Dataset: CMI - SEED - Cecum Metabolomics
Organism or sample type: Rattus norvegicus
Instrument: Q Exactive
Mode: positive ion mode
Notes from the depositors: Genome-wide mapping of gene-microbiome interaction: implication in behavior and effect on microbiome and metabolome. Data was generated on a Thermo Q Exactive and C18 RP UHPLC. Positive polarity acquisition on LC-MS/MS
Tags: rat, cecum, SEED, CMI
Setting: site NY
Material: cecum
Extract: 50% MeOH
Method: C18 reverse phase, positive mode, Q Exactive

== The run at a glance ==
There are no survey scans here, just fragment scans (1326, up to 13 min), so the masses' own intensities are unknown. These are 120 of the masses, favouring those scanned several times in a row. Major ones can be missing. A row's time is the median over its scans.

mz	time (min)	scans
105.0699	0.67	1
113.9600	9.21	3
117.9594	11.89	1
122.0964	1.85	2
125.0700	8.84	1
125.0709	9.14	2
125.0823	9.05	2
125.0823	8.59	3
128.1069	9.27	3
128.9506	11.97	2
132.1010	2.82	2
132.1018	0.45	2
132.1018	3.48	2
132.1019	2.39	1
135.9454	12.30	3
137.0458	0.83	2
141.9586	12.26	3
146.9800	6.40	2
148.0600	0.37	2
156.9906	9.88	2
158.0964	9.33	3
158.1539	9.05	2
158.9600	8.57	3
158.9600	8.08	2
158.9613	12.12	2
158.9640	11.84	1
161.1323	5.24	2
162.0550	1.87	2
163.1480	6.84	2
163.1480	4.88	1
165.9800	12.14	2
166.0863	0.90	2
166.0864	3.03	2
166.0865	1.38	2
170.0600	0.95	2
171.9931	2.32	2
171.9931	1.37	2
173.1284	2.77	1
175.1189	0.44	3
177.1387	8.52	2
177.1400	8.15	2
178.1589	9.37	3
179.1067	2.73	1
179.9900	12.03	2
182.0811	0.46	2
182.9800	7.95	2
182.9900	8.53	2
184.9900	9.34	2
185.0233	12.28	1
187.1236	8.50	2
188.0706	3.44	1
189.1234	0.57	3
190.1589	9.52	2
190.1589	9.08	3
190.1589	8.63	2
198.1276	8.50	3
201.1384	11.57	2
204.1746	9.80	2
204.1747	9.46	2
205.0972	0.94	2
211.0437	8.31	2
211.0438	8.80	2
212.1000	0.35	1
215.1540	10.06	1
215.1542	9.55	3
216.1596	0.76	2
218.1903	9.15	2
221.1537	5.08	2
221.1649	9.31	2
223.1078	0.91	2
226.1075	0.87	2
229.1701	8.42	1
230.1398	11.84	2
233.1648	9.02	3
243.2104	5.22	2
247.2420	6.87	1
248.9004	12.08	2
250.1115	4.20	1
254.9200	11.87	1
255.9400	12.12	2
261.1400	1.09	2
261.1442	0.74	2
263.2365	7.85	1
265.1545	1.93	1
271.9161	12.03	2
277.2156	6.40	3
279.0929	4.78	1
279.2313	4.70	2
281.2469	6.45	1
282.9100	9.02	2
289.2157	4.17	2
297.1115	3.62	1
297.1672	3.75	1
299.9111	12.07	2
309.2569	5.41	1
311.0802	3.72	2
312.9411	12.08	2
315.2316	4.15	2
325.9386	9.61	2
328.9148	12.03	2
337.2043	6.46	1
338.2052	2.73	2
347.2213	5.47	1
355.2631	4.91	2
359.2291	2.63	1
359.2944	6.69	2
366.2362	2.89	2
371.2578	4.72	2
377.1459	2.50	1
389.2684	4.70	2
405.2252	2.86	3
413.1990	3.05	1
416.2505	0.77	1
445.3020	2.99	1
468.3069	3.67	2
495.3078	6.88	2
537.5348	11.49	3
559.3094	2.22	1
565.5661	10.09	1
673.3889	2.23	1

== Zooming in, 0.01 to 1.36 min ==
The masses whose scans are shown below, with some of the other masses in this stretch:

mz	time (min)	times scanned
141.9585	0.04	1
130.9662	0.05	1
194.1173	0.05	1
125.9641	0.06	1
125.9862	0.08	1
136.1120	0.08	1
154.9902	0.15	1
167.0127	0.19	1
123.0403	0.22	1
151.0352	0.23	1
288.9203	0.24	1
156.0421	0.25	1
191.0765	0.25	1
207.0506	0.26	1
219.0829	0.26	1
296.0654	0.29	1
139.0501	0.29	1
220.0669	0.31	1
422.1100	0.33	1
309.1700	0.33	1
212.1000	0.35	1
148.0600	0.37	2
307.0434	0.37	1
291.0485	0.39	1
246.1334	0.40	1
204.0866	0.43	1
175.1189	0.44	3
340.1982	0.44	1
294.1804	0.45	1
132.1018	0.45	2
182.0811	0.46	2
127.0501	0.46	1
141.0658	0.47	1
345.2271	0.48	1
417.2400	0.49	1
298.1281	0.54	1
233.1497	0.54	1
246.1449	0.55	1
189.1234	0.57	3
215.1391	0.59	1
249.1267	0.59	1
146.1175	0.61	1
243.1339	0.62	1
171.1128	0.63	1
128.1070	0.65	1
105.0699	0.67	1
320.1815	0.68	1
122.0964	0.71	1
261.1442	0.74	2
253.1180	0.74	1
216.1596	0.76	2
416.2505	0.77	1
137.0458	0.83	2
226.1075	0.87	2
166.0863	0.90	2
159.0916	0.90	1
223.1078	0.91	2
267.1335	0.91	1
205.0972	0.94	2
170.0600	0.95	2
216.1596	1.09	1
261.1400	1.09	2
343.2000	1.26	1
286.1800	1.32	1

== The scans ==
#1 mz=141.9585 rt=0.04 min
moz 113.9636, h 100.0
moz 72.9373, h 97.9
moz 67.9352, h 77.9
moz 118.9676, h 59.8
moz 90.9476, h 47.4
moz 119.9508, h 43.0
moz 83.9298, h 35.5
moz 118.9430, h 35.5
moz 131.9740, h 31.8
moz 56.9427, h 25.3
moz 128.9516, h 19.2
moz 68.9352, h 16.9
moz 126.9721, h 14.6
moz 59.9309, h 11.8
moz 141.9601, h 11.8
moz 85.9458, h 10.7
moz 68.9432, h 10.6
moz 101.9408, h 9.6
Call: Likely inorganic or metal-containing ion. (p = 0.80)

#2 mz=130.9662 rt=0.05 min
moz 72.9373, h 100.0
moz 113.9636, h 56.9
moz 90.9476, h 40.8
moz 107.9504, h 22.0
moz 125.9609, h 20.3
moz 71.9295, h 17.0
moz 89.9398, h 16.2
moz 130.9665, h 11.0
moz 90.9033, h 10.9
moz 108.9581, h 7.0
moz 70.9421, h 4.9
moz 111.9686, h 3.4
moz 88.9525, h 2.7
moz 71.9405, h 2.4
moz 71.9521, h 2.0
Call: Likely inorganic or metal-containing ion. (p = 0.80)

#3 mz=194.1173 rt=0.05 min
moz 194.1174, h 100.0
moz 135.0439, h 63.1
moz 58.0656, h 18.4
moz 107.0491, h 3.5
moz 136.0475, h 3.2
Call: [M]+ of C11H16NO2; best candidate, uncertain: (4-carboxyphenyl)methyl-trimethylazanium, C[N+](C)(C)Cc1ccc(C(=O)O)cc1. (p = 0.58).
Structure candidates for C11H16NO2 [M]+, most likely first:
(4-carboxyphenyl)methyl-trimethylazanium, C[N+](C)(C)Cc1ccc(C(=O)O)cc1 0.58
(3-carboxyphenyl)methyl-trimethylazanium, C[N+](C)(C)Cc1cccc(C(=O)O)c1 0.06
not listed 0.36
Peak formulas, by exact mass:
58.0656 C3H8N+
107.0491 C7H7O+ loss of C4H9NO
135.0439 C8H7O2+ loss of C3H9N
194.1174 precursor

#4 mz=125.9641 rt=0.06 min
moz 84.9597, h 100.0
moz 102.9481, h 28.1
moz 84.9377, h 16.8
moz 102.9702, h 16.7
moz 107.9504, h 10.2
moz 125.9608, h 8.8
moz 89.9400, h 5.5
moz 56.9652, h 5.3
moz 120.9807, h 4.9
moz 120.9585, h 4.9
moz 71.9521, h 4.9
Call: Likely inorganic or metal-containing ion. (p = 0.80)

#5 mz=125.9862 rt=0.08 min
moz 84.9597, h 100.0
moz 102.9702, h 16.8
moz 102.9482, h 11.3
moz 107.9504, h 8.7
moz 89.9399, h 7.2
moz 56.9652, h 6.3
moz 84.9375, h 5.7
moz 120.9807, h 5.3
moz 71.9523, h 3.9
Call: Likely inorganic or metal-containing ion. (p = 0.80)

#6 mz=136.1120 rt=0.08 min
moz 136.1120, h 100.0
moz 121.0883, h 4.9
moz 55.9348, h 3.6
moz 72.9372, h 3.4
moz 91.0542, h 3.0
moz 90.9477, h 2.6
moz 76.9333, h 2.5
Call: Tentative composition C9H14N+.

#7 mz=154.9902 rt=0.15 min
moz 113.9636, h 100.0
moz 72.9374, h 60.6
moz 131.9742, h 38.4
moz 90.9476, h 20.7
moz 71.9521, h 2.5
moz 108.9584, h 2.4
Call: Likely inorganic or metal-containing ion. (p = 0.80)

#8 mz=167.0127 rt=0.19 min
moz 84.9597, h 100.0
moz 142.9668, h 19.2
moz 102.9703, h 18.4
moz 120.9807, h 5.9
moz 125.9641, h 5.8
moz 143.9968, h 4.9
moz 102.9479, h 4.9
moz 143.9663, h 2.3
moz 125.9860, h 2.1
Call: Likely inorganic or metal-containing ion. (p = 0.80)

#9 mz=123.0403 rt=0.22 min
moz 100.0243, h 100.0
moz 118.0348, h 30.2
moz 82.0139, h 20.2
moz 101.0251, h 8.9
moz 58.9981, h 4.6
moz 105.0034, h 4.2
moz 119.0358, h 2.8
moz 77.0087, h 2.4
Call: Likely magnesium adduct ion: MgC4H7N2O+. (p = 0.89)

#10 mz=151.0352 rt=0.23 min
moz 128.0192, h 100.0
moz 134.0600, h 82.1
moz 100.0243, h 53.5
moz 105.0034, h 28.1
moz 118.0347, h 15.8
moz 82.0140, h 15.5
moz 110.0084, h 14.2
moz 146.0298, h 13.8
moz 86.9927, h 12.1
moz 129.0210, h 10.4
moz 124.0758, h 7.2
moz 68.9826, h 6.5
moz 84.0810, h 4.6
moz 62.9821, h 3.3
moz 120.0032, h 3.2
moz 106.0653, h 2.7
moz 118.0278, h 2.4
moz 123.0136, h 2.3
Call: Likely magnesium adduct ion: MgC5H7N2O2+. (p = 0.65)

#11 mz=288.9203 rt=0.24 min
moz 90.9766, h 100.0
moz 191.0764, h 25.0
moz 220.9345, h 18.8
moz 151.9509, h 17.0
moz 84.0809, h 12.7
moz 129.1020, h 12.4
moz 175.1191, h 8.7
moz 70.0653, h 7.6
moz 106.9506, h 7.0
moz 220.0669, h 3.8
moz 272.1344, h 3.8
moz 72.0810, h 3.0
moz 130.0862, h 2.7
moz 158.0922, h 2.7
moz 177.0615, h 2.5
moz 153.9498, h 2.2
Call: Likely inorganic or metal-containing ion. (p = 0.80)

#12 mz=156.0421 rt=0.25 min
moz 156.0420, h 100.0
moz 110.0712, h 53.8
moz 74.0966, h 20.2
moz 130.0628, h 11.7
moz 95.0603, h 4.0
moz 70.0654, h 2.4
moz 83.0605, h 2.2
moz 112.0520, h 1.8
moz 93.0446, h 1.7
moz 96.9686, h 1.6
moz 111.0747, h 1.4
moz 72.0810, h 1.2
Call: Likely inorganic or metal-containing ion. A better scan would help confirm this. (p = 0.78)

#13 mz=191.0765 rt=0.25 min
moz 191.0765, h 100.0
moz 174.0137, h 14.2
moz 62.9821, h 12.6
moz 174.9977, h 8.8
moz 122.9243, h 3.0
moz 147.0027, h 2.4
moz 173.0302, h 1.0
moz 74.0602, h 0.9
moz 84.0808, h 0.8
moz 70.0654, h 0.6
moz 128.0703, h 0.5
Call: Not annotated.

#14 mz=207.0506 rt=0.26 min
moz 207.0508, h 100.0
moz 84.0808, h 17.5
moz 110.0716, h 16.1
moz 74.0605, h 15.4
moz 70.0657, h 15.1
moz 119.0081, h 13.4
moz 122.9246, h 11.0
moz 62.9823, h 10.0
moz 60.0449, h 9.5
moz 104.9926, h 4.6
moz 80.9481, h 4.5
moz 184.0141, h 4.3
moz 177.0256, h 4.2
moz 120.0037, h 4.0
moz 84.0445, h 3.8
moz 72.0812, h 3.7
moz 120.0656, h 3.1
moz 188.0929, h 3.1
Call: By mass alone: 84.0445 C4H6NO+, 60.0449 C2H6NO+. Possible markers: 84.0445 (glutamate or glutamine fragment).

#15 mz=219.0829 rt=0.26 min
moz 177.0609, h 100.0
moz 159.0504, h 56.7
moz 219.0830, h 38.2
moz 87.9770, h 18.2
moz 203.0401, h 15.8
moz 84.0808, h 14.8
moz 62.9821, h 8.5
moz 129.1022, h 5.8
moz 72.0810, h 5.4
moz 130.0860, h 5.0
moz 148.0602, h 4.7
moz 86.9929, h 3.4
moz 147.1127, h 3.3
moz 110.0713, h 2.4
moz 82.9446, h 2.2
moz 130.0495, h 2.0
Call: No confident match or formula.

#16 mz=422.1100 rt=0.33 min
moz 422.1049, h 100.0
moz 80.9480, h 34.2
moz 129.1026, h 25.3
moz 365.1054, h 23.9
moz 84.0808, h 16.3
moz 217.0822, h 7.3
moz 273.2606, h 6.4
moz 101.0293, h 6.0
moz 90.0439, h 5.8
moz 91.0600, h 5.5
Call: By mass alone: 129.1026 C6H13N2O+, 84.0808 C5H10N+. Possible markers: 84.0808 (lysine or pipecolate immonium).

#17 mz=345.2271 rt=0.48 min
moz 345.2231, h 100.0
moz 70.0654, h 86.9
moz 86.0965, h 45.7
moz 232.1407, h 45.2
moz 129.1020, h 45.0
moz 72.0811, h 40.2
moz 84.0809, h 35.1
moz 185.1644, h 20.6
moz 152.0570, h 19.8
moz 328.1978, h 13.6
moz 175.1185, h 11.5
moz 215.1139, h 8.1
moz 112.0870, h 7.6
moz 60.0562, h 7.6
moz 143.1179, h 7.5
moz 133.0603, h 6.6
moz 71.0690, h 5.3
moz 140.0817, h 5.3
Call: Ion C14H29N6O4+, likely [M+H]+ of C14H28N6O4; structure open. (p = 0.71).
Peak formulas, by exact mass:
70.0654 C4H8N+
72.0811 C4H10N+
84.0809 C5H10N+
86.0965 C5H12N+
112.0870 C5H10N3+
129.1020 C6H13N2O+
133.0603 C4H9N2O3+
140.0817 C6H10N3O+
143.1179 C7H15N2O+
152.0570 C5H6N5O+
175.1185 C6H15N4O2+
185.1644 C10H21N2O+
215.1139 C8H15N4O3+
232.1407 C8H18N5O3+
328.1978 C14H26N5O4+ loss of NH3
345.2231 precursor

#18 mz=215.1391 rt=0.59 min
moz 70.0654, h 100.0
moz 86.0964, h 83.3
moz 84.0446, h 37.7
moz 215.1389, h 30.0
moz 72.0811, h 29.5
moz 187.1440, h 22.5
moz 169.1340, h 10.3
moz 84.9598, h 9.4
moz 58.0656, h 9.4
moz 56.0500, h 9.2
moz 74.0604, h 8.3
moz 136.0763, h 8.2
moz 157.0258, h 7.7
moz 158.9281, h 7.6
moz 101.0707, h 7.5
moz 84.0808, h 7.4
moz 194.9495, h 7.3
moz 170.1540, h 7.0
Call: Composition C10H19N2O3+; not identified further. (p = 1.00).
Structure candidates for C10H20N2O4 [M+H-H2O]+, most likely first:
Thr-Ile, CCC(C)C(NC(=O)C(N)C(C)O)C(=O)O 0.12
not listed 0.88
Peak formulas, by exact mass:
56.0500 C3H6N+
58.0656 C3H8N+
70.0654 C4H8N+
72.0811 C4H10N+
74.0604 C3H8NO+
84.0446 C4H6NO+
84.0808 C5H10N+
86.0964 C5H12N+
101.0707 C4H9N2O+
136.0763 C8H10NO+
169.1340 C9H17N2O+ loss of CH2O2
187.1440 C9H19N2O2+ loss of CO
215.1389 precursor

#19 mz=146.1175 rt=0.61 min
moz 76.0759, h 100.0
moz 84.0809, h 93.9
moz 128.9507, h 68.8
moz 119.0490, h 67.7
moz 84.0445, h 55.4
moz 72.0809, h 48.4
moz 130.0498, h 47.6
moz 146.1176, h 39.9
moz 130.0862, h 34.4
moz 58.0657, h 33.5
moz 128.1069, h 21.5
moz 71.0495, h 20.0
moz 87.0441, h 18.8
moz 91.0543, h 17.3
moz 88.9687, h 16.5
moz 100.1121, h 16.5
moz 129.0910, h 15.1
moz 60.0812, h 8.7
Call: Composition C7H16NO2+; not identified further. (p = 0.97).
Peak formulas, by exact mass:
58.0657 C3H8N+ loss of C4H8O2
60.0812 C3H10N+ loss of C4H6O2
71.0495 C4H7O+ loss of C3H9NO
72.0809 C4H10N+ loss of C3H6O2
76.0759 C3H10NO+ loss of C4H6O
84.0445 C4H6NO+
84.0809 C5H10N+ loss of C2H6O2
87.0441 C4H7O2+ loss of C3H9N
100.1121 C6H14N+ loss of CH2O2
128.1069 C7H14NO+ loss of H2O
129.0910 C7H13O2+ loss of NH3
130.0862 C6H12NO2+ loss of CH4
146.1176 precursor

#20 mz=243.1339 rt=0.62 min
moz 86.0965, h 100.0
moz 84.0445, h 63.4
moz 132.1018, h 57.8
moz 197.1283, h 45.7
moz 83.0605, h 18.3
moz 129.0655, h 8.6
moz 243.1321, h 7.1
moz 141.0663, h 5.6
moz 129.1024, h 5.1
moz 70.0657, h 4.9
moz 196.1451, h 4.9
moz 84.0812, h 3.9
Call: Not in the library, but it fragments like Pyroglutamylvaline (CC(C)C(NC(=O)C1CCC(=O)N1)C(=O)O) offset by +14.0157 = +CH2. Formula C11H18N2O4, [M+H]+. Suggests one more CH2 (methylated form or homolog). The formula is firmer than the structure.
Peak formulas, by exact mass:
70.0657 C4H8N+
84.0445 C4H6NO+
84.0812 C5H10N+
86.0965 C5H12N+
129.0655 C5H9N2O2+
132.1018 C6H14NO2+
197.1283 C10H17N2O2+ loss of CH2O2
243.1321 precursor

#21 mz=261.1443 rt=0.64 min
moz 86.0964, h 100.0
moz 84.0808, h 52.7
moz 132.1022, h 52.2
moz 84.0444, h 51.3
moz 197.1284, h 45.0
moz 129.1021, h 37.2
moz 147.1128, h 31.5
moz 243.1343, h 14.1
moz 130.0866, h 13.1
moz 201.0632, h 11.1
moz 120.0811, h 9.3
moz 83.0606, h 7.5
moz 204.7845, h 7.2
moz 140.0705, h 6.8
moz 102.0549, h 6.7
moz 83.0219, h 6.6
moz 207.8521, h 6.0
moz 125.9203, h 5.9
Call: Ion C11H21N2O5+, likely [M+H]+ of C11H20N2O5; structure open. (p = 0.94).
Structure candidates for C11H20N2O5 [M+H]+, most likely first:
Glu-Leu, CC(C)CC(NC(=O)C(N)CCC(=O)O)C(=O)O 0.18
glutamylisoleucine, CCC(C)C(NC(=O)C(N)CCC(=O)O)C(=O)O 0.10
not listed 0.72
Peak formulas, by exact mass:
83.0606 C4H7N2+
84.0444 C4H6NO+
84.0808 C5H10N+
86.0964 C5H12N+
102.0549 C4H8NO2+
120.0811 C8H10N+
129.1021 C6H13N2O+
130.0866 C6H12NO2+
132.1022 C6H14NO2+
140.0705 C7H10NO2+
147.1128 C6H15N2O2+
197.1284 C10H17N2O2+ loss of CH2O2 + H2O
201.0632 C8H11NO5+•
243.1343 C11H19N2O4+ loss of H2O

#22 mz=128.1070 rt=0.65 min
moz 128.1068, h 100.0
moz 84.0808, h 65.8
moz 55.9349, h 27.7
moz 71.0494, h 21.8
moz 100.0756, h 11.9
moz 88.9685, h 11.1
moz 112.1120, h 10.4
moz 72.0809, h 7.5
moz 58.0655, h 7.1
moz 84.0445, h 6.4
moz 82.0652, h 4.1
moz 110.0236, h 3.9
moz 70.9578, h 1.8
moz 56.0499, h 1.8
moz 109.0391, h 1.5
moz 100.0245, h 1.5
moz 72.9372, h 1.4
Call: Composition C7H14NO+; not identified further. (p = 1.00).
Peak formulas, by exact mass:
58.0655 C3H8N+ loss of C4H6O
71.0494 C4H7O+ loss of C3H7N
72.0809 C4H10N+ loss of C3H4O
82.0652 C5H8N+ loss of C2H6O
84.0445 C4H6NO+ loss of C3H8
84.0808 C5H10N+ loss of C2H4O
100.0756 C5H10NO+ loss of C2H4
128.1068 precursor

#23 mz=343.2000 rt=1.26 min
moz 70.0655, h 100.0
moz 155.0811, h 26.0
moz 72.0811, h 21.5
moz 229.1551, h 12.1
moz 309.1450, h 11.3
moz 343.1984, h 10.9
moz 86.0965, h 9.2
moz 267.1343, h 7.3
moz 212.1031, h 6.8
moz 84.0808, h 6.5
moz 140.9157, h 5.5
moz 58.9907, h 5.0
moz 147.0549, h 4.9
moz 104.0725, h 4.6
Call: By mass alone: 86.0965 C5H12N+, 84.0808 C5H10N+, 72.0811 C4H10N+, 70.0655 C4H8N+. Possible markers: 70.0655 (proline immonium). Ranked ion formulas (unconfirmed): C20H27N2O3+, score 0.23.

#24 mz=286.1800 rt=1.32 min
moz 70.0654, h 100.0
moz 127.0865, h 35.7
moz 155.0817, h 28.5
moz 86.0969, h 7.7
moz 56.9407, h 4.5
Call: By mass alone: 86.0969 C5H12N+, 70.0654 C4H8N+. Possible markers: 70.0654 (proline immonium).

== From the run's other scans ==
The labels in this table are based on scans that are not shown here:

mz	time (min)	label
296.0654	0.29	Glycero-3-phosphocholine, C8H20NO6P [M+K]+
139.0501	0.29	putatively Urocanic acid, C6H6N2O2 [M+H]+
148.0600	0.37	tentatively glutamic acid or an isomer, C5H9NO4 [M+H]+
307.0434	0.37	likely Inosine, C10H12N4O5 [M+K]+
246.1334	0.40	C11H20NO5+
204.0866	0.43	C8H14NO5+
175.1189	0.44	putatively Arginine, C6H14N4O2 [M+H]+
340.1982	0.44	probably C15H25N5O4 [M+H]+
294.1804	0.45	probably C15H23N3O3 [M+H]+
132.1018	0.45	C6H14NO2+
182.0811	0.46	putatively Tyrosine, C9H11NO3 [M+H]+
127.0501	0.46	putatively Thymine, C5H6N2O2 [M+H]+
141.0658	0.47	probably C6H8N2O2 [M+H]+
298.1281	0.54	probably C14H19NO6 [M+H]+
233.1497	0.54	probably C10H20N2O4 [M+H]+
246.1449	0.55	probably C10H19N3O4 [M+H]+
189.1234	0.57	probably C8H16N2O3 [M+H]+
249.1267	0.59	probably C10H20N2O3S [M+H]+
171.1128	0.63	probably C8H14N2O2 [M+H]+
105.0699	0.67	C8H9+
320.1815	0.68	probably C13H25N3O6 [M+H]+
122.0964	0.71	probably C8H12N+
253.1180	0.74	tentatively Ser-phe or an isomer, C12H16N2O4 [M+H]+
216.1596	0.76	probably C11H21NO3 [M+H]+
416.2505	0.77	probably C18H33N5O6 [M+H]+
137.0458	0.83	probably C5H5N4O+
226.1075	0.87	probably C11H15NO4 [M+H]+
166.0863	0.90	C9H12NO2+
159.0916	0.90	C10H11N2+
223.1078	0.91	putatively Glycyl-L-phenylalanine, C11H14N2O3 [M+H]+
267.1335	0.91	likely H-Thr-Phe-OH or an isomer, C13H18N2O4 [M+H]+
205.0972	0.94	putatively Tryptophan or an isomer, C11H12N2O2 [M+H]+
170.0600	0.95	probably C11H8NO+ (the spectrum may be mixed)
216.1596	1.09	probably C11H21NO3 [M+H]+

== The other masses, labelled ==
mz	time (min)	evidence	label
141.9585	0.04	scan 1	probably an inorganic or metal-containing ion
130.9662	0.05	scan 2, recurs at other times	probably an inorganic or metal-containing ion (perhaps background, or a peak's tail)
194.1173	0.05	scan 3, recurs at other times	tentatively (4-carboxyphenyl)methyl-trimethylazanium, C11H16NO2 [M]+, usually a lab contaminant (perhaps background, or a peak's tail)
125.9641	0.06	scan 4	probably an inorganic or metal-containing ion
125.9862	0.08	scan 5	probably an inorganic or metal-containing ion
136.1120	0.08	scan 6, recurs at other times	tentatively C9H14N+ (perhaps background, or a peak's tail)
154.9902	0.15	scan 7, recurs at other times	probably an inorganic or metal-containing ion (perhaps background, or a peak's tail)
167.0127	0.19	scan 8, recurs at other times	probably an inorganic or metal-containing ion (perhaps background, or a peak's tail)
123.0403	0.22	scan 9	probably a magnesium adduct ion
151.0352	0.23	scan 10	probably a magnesium adduct ion
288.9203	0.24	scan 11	probably an inorganic or metal-containing ion
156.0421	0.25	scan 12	probably an inorganic or metal-containing ion
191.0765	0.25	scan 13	unknown
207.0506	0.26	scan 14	unknown
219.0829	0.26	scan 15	unknown
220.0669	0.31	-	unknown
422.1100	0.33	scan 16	unknown
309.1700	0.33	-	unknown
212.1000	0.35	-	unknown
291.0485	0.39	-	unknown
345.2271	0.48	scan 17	probably C14H28N6O4 [M+H]+
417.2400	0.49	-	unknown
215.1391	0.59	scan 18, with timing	probably [M+H-H2O]+ of the molecule that gives 233.1497 (C10H20N2O4)
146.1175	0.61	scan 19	C7H16NO2+
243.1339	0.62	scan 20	probably C11H18N2O4 [M+H]+
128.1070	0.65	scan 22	C7H14NO+
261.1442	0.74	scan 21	probably C11H20N2O5 [M+H]+
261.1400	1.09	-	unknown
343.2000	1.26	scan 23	unknown
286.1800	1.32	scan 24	unknown

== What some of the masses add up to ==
- At 0.54 min, 2 masses probably come from one molecule, C10H20N2O4: 233.1497 [M+H]+ and 215.1391 [M+H-H2O]+.